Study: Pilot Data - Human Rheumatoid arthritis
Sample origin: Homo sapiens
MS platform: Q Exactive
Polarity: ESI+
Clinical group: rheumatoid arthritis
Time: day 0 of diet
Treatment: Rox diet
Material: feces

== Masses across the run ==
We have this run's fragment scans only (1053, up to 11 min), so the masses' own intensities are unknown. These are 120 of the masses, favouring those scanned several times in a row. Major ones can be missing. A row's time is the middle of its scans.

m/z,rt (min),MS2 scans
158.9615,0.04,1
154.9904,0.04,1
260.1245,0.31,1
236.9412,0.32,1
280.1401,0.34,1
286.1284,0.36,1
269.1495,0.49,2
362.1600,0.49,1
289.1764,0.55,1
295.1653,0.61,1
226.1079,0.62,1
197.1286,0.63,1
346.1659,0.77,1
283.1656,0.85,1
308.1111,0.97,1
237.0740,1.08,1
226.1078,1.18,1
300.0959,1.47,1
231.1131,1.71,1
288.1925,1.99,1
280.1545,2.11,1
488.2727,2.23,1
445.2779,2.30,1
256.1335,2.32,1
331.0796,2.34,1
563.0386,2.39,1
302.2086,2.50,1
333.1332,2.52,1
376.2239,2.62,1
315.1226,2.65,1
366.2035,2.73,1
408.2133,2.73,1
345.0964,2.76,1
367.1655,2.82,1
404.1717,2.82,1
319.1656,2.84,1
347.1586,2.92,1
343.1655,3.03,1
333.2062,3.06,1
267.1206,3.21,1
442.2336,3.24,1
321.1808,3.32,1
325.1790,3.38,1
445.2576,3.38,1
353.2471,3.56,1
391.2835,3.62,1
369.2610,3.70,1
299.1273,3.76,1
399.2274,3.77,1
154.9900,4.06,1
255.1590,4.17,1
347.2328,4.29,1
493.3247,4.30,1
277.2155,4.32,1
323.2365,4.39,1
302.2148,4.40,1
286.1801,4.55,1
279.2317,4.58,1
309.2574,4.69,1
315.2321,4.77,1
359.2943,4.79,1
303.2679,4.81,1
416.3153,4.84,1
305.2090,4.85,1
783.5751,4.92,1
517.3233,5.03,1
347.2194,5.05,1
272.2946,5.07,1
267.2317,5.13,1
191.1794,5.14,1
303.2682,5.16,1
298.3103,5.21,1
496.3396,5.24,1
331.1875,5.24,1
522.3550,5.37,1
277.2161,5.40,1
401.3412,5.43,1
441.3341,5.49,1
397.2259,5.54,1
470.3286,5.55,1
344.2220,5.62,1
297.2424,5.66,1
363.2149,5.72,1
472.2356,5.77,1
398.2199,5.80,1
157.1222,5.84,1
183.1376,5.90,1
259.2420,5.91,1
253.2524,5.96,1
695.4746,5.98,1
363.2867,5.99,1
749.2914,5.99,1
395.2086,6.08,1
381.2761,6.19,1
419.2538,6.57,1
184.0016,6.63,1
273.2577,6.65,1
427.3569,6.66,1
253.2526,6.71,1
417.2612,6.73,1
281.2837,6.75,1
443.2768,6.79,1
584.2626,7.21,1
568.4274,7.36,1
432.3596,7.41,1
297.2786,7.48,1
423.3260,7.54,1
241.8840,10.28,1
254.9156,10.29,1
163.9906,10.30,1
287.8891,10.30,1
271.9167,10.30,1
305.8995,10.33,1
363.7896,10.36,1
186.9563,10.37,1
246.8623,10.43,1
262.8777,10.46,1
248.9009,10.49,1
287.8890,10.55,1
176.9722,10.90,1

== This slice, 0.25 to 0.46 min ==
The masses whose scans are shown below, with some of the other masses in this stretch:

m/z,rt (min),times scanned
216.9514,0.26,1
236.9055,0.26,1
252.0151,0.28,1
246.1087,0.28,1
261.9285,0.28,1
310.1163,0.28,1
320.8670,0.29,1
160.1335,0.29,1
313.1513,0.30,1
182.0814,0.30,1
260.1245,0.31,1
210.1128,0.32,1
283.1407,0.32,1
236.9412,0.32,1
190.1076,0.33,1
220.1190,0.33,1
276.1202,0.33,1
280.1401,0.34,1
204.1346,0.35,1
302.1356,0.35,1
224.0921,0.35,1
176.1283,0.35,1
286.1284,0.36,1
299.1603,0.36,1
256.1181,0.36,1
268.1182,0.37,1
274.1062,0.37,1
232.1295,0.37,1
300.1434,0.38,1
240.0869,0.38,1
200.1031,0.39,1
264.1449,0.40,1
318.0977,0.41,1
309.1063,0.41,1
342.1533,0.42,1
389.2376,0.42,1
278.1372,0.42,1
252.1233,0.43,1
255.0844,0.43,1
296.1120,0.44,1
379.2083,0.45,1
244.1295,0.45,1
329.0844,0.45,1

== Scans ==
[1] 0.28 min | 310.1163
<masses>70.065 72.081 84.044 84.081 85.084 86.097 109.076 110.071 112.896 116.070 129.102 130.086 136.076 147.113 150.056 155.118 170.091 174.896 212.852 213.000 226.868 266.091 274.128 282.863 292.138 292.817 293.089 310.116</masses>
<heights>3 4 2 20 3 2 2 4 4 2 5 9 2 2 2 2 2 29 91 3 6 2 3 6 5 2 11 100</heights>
Neutral losses: NH3 to 293.089. By mass alone: 130.086 C6H12NO2+, 129.102 C6H13N2O+, 84.081 C5H10N+. Often a marker: 84.081 (lysine or pipecolate immonium); isomers are possible.

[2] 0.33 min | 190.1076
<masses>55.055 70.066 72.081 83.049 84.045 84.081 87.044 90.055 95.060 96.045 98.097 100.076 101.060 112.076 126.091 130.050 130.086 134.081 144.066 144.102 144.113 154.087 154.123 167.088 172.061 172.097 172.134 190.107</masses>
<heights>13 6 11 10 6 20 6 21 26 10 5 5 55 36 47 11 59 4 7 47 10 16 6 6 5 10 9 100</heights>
Best ion formula, uncertain: C8H16NO4+. This scan alone may not settle the call. Estimated probability 0.90.
Annotated peaks: 190.107 precursor | 172.097 C8H14NO3+ (loss of H2O) | 154.087 C8H12NO2+ (loss of 2 H2O) | 144.102 C7H14NO2+ (loss of CH2O2) | 144.066 C6H10NO3+ (loss of C2H6O) | 134.081 C5H12NO3+ (loss of C3H4O) | 130.086 C6H12NO2+ (loss of C2H4O2) | 130.050 C5H8NO3+ (loss of C3H8O) | 126.091 C7H12NO+ (loss of CH2O2 + H2O) | 112.076 C6H10NO+ (loss of C2H6O3) | 101.060 C5H9O2+ (loss of C3H7NO2) | 100.076 C5H10NO+ (loss of C3H6O3) | 98.097 C6H12N+ (loss of C2H4O4) | 96.045 C5H6NO+ | 90.055 C3H8NO2+ | 87.044 C4H7O2+ | 84.081 C5H10N+ | 84.045 C4H6NO+ | 83.049 C5H7O+ | 72.081 C4H10N+ | 70.066 C4H8N+ | 55.055 C4H7+

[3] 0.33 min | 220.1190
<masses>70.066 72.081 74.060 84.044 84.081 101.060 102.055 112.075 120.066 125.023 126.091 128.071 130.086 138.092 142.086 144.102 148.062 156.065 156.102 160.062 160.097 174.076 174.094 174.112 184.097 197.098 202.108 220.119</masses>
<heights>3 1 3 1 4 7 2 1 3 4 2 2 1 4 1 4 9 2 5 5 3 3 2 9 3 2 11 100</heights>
[M+H]+ of C10H13N5O; probably Zeatin, CC(=CCNc1nc[nH]c2ncnc1-2)CO or a near isomer.

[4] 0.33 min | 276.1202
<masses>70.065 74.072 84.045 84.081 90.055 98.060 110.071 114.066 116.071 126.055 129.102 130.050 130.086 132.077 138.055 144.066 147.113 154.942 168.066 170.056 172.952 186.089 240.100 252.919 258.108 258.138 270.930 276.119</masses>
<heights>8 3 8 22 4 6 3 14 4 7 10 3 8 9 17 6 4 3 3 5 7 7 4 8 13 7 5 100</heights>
Neutral losses: 2 H2O to 240.100. By mass alone: 170.056 C6H8N3O3+, 168.066 C8H10NO3+, 147.113 C6H15N2O2+, 144.066 C6H10NO3+, 138.055 C7H8NO2+, 130.086 C6H12NO2+, 130.050 C5H8NO3+, 129.102 C6H13N2O+, 126.055 C6H8NO2+, 116.071 C5H10NO2+, 114.066 C4H8N3O+, 110.071 C5H8N3+, 98.060 C5H8NO+, 90.055 C3H8NO2+, 84.081 C5H10N+, 84.045 C4H6NO+, 74.072 C2H8N3+, 70.065 C4H8N+. Often a marker: 84.081 (lysine or pipecolate immonium), 84.045 (glutamate or glutamine fragment), 70.065 (proline immonium); isomers are possible.

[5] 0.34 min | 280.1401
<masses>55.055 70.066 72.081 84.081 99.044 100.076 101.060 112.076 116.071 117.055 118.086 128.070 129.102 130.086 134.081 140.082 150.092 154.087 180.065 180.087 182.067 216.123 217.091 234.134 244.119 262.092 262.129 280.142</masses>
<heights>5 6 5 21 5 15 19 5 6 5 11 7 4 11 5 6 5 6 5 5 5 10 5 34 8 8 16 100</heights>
Neutral losses: H2O to 262.129, CH2O2 to 234.134, C6H10O5 to 118.086, C6H12O6 to 100.076. By mass alone: 140.082 C6H10N3O+, 134.081 C5H12NO3+, 130.086 C6H12NO2+, 129.102 C6H13N2O+, 128.070 C6H10NO2+, 118.086 C5H12NO2+, 117.055 C5H9O3+, 116.071 C5H10NO2+, 112.076 C6H10NO+, 101.060 C5H9O2+, 100.076 C5H10NO+, 99.044 C5H7O2+, 84.081 C5H10N+, 72.081 C4H10N+, 70.066 C4H8N+, 55.055 C4H7+. Often a marker: 84.081 (lysine or pipecolate immonium), 70.066 (proline immonium); isomers are possible.

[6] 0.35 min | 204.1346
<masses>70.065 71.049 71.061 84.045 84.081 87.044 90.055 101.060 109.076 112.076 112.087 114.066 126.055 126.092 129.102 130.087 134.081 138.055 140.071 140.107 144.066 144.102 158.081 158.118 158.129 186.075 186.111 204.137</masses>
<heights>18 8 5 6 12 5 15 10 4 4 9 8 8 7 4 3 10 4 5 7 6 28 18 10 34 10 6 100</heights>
Neutral losses: CH2O2 to 158.129, C2H5NO2 to 129.102. Tentative formulas, best first: C8H18N3O3+ 0.75. Top candidate: [M+H]+ of C8H17N3O3. Assuming C8H18N3O3+: assigned ions: 158.129 C7H16N3O+, 158.081 C7H12NO3+, 144.102 C7H14NO2+, 144.066 C6H10NO3+, 140.071 C7H10NO2+, 134.081 C5H12NO3+, 130.087 C6H12NO2+, 129.102 C6H13N2O+, 126.092 C7H12NO+, 126.055 C6H8NO2+, 114.066 C4H8N3O+, 112.087 C5H10N3+, 112.076 C6H10NO+, 109.076 C6H9N2+, 101.060 C5H9O2+, 90.055 C3H8NO2+, 87.044 C4H7O2+, 84.081 C5H10N+, 84.045 C4H6NO+, 71.061 C3H7N2+, 71.049 C4H7O+, 70.065 C4H8N+.

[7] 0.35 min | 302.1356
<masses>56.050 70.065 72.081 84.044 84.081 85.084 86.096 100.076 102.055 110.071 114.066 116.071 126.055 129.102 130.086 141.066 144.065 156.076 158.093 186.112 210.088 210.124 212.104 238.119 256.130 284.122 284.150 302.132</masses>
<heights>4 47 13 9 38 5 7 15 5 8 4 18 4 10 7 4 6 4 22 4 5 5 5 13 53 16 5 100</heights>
Neutral losses: CH2O2 to 256.130, CH2O2 + H2O to 238.119. Tentative formulas, best first: C12H20N3O6+ 0.59; C13H16N7O2+ 0.15. Top candidate: [M+H]+ of C12H19N3O6. Assuming C12H20N3O6+: fragments: 256.130 C11H18N3O4+, 238.119 C11H16N3O3+, 212.104 C9H14N3O3+, 210.124 C10H16N3O2+, 210.088 C9H12N3O3+, 186.112 C9H16NO3+, 158.093 C6H12N3O2+, 156.076 C6H10N3O2+, 144.065 C6H10NO3+, 141.066 C6H9N2O2+, 130.086 C6H12NO2+, 129.102 C6H13N2O+, 126.055 C6H8NO2+, 116.071 C5H10NO2+, 114.066 C4H8N3O+, 110.071 C5H8N3+, 102.055 C4H8NO2+, 100.076 C5H10NO+, 86.096 C5H12N+, 84.081 C5H10N+, 84.044 C4H6NO+, 72.081 C4H10N+, 70.065 C4H8N+, 56.050 C3H6N+.

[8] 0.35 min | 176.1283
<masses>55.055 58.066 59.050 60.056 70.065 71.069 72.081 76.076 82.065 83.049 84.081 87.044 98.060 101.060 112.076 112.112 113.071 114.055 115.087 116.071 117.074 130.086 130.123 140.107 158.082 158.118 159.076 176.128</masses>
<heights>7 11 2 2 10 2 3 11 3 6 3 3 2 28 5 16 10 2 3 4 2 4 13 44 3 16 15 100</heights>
[M+H]+ of C8H17NO3; best candidate, uncertain: 5-(2-hydroxypropylamino)pentanoic acid, CC(O)CNCCCCC(=O)O. Estimated probability 0.60.
Ranked candidates for C8H17NO3 [M+H]+: 60% 5-(2-hydroxypropylamino)pentanoic acid, CC(O)CNCCCCC(=O)O | 9% 5-(3-hydroxypropylamino)pentanoic acid, O=C(O)CCCCNCCCO | 31% not listed
Annotated peaks: 176.128 precursor | 158.118 C8H16NO2+ (loss of H2O) | 140.107 C8H14NO+ (loss of 2 H2O) | 130.123 C7H16NO+ (loss of CH2O2) | 130.086 C6H12NO2+ (loss of C2H6O) | 116.071 C5H10NO2+ (loss of C3H8O) | 114.055 C5H8NO2+ | 112.112 C7H14N+ (loss of CH2O2 + H2O) | 112.076 C6H10NO+ | 101.060 C5H9O2+ (loss of C3H9NO) | 87.044 C4H7O2+ (loss of C4H11NO) | 84.081 C5H10N+ (loss of C3H8O3) | 83.049 C5H7O+ | 82.065 C5H8N+ | 76.076 C3H10NO+ | 72.081 C4H10N+ | 70.065 C4H8N+ | 58.066 C3H8N+ | 55.055 C4H7+

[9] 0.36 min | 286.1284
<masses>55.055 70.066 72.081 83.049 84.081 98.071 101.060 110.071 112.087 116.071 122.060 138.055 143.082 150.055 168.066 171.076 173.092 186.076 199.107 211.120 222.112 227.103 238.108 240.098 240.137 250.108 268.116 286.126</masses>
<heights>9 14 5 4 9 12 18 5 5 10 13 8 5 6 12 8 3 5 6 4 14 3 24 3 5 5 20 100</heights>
Neutral losses: 2 H2O to 250.108, CH2O2 + H2O to 222.112, C8H13NO5 to 83.049. By mass alone: 168.066 C8H10NO3+, 143.082 C6H11N2O2+, 138.055 C7H8NO2+, 122.060 C7H8NO+, 116.071 C5H10NO2+, 112.087 C5H10N3+, 110.071 C5H8N3+, 101.060 C5H9O2+, 98.071 C4H8N3+, 84.081 C5H10N+, 83.049 C5H7O+, 72.081 C4H10N+, 70.066 C4H8N+, 55.055 C4H7+. Often a marker: 110.071 (histidine immonium), 84.081 (lysine or pipecolate immonium), 70.066 (proline immonium); isomers are possible.

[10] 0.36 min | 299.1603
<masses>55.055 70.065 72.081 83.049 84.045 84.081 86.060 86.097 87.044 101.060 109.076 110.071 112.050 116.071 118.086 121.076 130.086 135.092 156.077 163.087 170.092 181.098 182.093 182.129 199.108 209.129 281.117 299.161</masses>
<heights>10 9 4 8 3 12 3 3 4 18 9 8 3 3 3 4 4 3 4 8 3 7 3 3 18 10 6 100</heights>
Best ion formula, uncertain: C14H23N2O5+. Estimated probability 0.84.
Annotated peaks: 299.161 precursor | 209.129 C11H17N2O2+ (loss of C3H6O3) | 199.108 C9H15N2O3+ | 182.093 C10H14O3+• | 181.098 C9H13N2O2+ | 163.087 C9H11N2O+ | 135.092 C8H11N2+ | 130.086 C6H12NO2+ | 121.076 C7H9N2+ | 118.086 C5H12NO2+ | 116.071 C5H10NO2+ | 109.076 C6H9N2+ | 101.060 C5H9O2+ | 87.044 C4H7O2+ | 86.097 C5H12N+ | 86.060 C4H8NO+ | 84.081 C5H10N+ | 84.045 C4H6NO+ | 83.049 C5H7O+ | 72.081 C4H10N+ | 70.065 C4H8N+ | 55.055 C4H7+

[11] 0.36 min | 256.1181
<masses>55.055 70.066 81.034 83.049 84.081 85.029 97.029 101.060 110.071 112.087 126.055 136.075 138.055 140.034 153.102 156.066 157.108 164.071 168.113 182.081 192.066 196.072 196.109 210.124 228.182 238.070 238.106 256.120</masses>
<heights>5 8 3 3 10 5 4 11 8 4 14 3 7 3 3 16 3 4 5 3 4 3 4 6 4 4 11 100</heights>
Best ion formula, uncertain: C12H18NO5+. Estimated probability 0.69.
Annotated peaks: 256.120 precursor | 196.109 C11H16O3+• | 192.066 C10H10NO3+ | 182.081 C9H12NO3+ (loss of C3H6O2) | 164.071 C9H10NO2+ (loss of C3H8O3) | 156.066 C7H10NO3+ | 140.034 C6H6NO3+ | 138.055 C7H8NO2+ | 136.075 C8H10NO+ | 126.055 C6H8NO2+ | 101.060 C5H9O2+ | 97.029 C5H5O2+ | 85.029 C4H5O2+ | 84.081 C5H10N+ | 83.049 C5H7O+ | 81.034 C5H5O+ | 70.066 C4H8N+ | 55.055 C4H7+

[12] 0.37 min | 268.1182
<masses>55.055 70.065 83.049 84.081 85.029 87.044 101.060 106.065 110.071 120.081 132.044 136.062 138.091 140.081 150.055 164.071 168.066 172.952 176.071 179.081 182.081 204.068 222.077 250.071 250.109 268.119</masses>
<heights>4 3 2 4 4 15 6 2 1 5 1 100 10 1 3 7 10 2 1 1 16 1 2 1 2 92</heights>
By mass alone: 168.066 C8H10NO3+, 138.091 C8H12NO+, 136.062 C5H6N5+, 101.060 C5H9O2+, 87.044 C4H7O2+. Often a marker: 136.062 (protonated adenine); isomers are possible.

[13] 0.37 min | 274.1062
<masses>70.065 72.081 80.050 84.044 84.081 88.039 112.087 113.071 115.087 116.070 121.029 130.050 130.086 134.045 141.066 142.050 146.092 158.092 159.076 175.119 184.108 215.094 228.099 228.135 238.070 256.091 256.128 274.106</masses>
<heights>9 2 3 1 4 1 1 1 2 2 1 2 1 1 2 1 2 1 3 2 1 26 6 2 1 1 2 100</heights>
Tentative formulas, best first: C15H16NO4+ 0.55. Top candidate: [M+H]+ of C15H15NO4. Assuming C15H16NO4+: fragment formulas: 142.050 C6H8NO3+, 134.045 C4H8NO4+, 130.050 C5H8NO3+, 121.029 C7H5O2+, 116.070 C5H10NO2+, 88.039 C3H6NO2+, 84.081 C5H10N+, 84.044 C4H6NO+, 80.050 C5H6N+, 72.081 C4H10N+, 70.065 C4H8N+.

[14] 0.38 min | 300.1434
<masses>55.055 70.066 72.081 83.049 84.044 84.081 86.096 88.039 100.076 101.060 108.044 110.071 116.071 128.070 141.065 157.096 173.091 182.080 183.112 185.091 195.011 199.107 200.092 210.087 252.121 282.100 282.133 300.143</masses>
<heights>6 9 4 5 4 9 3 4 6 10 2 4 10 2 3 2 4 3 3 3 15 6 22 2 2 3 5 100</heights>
Neutral losses: H2O to 282.133. By mass alone: 116.071 C5H10NO2+, 110.071 C5H8N3+, 101.060 C5H9O2+, 100.076 C5H10NO+, 88.039 C3H6NO2+, 86.096 C5H12N+, 84.081 C5H10N+, 84.044 C4H6NO+, 83.049 C5H7O+, 72.081 C4H10N+, 70.066 C4H8N+, 55.055 C4H7+. Often a marker: 110.071 (histidine immonium), 84.081 (lysine or pipecolate immonium), 84.044 (glutamate or glutamine fragment); isomers are possible.

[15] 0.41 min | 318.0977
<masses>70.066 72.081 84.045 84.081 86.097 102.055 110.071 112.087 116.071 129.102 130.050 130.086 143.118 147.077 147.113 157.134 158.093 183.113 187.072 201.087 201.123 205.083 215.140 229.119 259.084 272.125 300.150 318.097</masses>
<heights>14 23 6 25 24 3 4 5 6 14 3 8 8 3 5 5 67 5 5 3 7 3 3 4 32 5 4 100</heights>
By mass alone: 158.093 C6H12N3O2+, 157.134 C8H17N2O+, 147.113 C6H15N2O2+, 143.118 C7H15N2O+, 130.086 C6H12NO2+, 129.102 C6H13N2O+, 116.071 C5H10NO2+, 112.087 C5H10N3+, 110.071 C5H8N3+, 86.097 C5H12N+, 84.081 C5H10N+, 84.045 C4H6NO+, 72.081 C4H10N+, 70.066 C4H8N+. Often a marker: 86.097 (leucine or isoleucine immonium), 84.081 (lysine or pipecolate immonium), 70.066 (proline immonium); isomers are possible.

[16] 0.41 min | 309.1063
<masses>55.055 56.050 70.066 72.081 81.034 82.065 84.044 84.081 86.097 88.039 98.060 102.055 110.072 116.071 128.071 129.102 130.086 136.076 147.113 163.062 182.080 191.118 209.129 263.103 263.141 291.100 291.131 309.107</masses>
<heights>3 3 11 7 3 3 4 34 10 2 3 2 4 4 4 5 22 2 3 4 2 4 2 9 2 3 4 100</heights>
By mass alone: 147.113 C6H15N2O2+, 130.086 C6H12NO2+, 129.102 C6H13N2O+, 128.071 C6H10NO2+, 116.071 C5H10NO2+, 110.072 C5H8N3+, 102.055 C4H8NO2+, 98.060 C5H8NO+, 88.039 C3H6NO2+, 86.097 C5H12N+, 84.081 C5H10N+, 84.044 C4H6NO+, 82.065 C5H8N+, 81.034 C5H5O+, 72.081 C4H10N+, 70.066 C4H8N+, 56.050 C3H6N+. Often a marker: 86.097 (leucine or isoleucine immonium), 84.081 (lysine or pipecolate immonium), 70.066 (proline immonium); isomers are possible.

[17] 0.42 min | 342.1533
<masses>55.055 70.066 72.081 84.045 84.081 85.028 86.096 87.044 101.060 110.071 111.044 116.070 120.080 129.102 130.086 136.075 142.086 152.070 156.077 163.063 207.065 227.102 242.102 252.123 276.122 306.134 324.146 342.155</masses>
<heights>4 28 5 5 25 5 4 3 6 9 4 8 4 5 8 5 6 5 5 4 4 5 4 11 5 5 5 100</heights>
Neutral losses: 2 H2O to 306.134. Tentative formulas, best first: C16H24NO7+ 0.56. Assuming C16H24NO7+: assigned ions: 306.134 C16H20NO5+, 276.122 C15H18NO4+, 252.123 C13H18NO4+, 242.102 C11H16NO5+, 207.065 C11H11O4+, 152.070 C8H10NO2+, 142.086 C7H12NO2+, 136.075 C8H10NO+, 130.086 C6H12NO2+, 120.080 C8H10N+, 116.070 C5H10NO2+, 111.044 C6H7O2+, 101.060 C5H9O2+, 87.044 C4H7O2+, 86.096 C5H12N+, 85.028 C4H5O2+, 84.081 C5H10N+, 84.045 C4H6NO+, 72.081 C4H10N+, 70.066 C4H8N+, 55.055 C4H7+.

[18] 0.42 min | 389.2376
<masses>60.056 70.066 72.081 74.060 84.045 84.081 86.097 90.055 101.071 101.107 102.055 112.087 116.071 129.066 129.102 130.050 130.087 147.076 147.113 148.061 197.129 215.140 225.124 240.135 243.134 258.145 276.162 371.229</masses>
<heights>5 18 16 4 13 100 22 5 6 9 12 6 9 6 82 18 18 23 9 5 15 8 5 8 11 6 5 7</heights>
Tentatively glutamylleucyllysine, CC(C)CC(NC(=O)C(N)CCC(=O)O)C(=O)NC(CCCCN)C(=O)O or a related isomer (C17H32N4O6, [M+H]+). Estimated probability 0.52. Class: Polypeptides.
Ranked candidates for C17H32N4O6 [M+H]+: 21% glutamylleucyllysine, CC(C)CC(NC(=O)C(N)CCC(=O)O)C(=O)NC(CCCCN)C(=O)O | 9% leucylglutamyllysine, CC(C)CC(N)C(=O)NC(CCC(=O)O)C(=O)NC(CCCCN)C(=O)O | 6% glutamylisoleucyllysine, CCC(C)C(NC(=O)C(N)CCC(=O)O)C(=O)NC(CCCCN)C(=O)O | 4% IEK, CCC(C)C(N)C(=O)NC(CCC(=O)O)C(=O)NC(CCCCN)C(=O)O | 60% not listed
Annotated peaks: 371.229 C17H31N4O5+ (loss of H2O) | 258.145 C11H20N3O4+ | 243.134 C11H19N2O4+ | 240.135 C11H18N3O3+ | 225.124 C11H17N2O3+ | 197.129 C10H17N2O2+ | 148.061 C5H10NO4+ | 147.113 C6H15N2O2+ | 147.076 C5H11N2O3+ | 130.087 C6H12NO2+ | 130.050 C5H8NO3+ | 129.102 C6H13N2O+ | 129.066 C5H9N2O2+ | 116.071 C5H10NO2+ | 112.087 C5H10N3+ | 102.055 C4H8NO2+ | 101.107 C5H13N2+ | 101.071 C4H9N2O+ | 90.055 C3H8NO2+ | 86.097 C5H12N+ | 84.081 C5H10N+ | 84.045 C4H6NO+ | 74.060 C3H8NO+ | 72.081 C4H10N+ | 70.066 C4H8N+

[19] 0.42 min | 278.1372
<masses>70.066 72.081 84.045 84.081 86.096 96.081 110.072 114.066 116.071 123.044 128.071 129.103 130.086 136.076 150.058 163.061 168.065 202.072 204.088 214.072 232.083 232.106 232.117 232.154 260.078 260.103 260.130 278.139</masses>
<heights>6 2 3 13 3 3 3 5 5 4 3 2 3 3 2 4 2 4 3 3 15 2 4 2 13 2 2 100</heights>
By mass alone: 168.065 C8H10NO3+, 136.076 C8H10NO+, 130.086 C6H12NO2+, 129.103 C6H13N2O+, 128.071 C6H10NO2+, 123.044 C7H7O2+, 116.071 C5H10NO2+, 114.066 C4H8N3O+, 96.081 C6H10N+, 86.096 C5H12N+, 84.081 C5H10N+, 84.045 C4H6NO+, 72.081 C4H10N+, 70.066 C4H8N+. Often a marker: 136.076 (tyrosine immonium), 86.096 (leucine or isoleucine immonium), 84.081 (lysine or pipecolate immonium); isomers are possible.

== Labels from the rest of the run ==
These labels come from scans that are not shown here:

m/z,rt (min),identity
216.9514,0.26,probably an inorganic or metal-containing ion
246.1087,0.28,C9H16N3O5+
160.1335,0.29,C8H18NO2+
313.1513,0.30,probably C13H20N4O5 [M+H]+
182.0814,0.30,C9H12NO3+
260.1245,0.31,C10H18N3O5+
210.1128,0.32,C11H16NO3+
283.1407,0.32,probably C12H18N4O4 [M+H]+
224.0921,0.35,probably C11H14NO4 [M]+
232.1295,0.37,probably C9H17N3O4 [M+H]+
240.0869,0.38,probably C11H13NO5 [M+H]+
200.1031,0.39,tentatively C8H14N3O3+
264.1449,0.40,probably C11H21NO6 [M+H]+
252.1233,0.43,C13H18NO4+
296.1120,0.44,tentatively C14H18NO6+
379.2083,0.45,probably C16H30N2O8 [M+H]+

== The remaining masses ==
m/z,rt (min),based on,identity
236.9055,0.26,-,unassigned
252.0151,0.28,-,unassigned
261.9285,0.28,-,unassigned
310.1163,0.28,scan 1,unassigned
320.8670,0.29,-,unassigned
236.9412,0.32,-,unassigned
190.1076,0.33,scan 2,tentatively C8H16NO4+
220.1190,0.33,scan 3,"likely Zeatin or an isomer, C10H13N5O [M+H]+"
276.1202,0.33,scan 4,unassigned
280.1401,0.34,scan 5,unassigned
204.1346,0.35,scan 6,unassigned
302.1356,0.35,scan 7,unassigned
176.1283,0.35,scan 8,"tentatively 5-(2-hydroxypropylamino)pentanoic acid, C8H17NO3 [M+H]+"
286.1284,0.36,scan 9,unassigned
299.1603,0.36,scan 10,tentatively C14H23N2O5+
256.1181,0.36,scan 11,tentatively C12H18NO5+
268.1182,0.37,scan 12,unassigned
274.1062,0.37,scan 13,unassigned
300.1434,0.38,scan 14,unassigned
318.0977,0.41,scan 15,unassigned
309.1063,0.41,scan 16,unassigned
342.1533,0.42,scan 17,unassigned
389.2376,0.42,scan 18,"tentatively glutamylleucyllysine or an isomer, C17H32N4O6 [M+H]+"
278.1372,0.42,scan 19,unassigned
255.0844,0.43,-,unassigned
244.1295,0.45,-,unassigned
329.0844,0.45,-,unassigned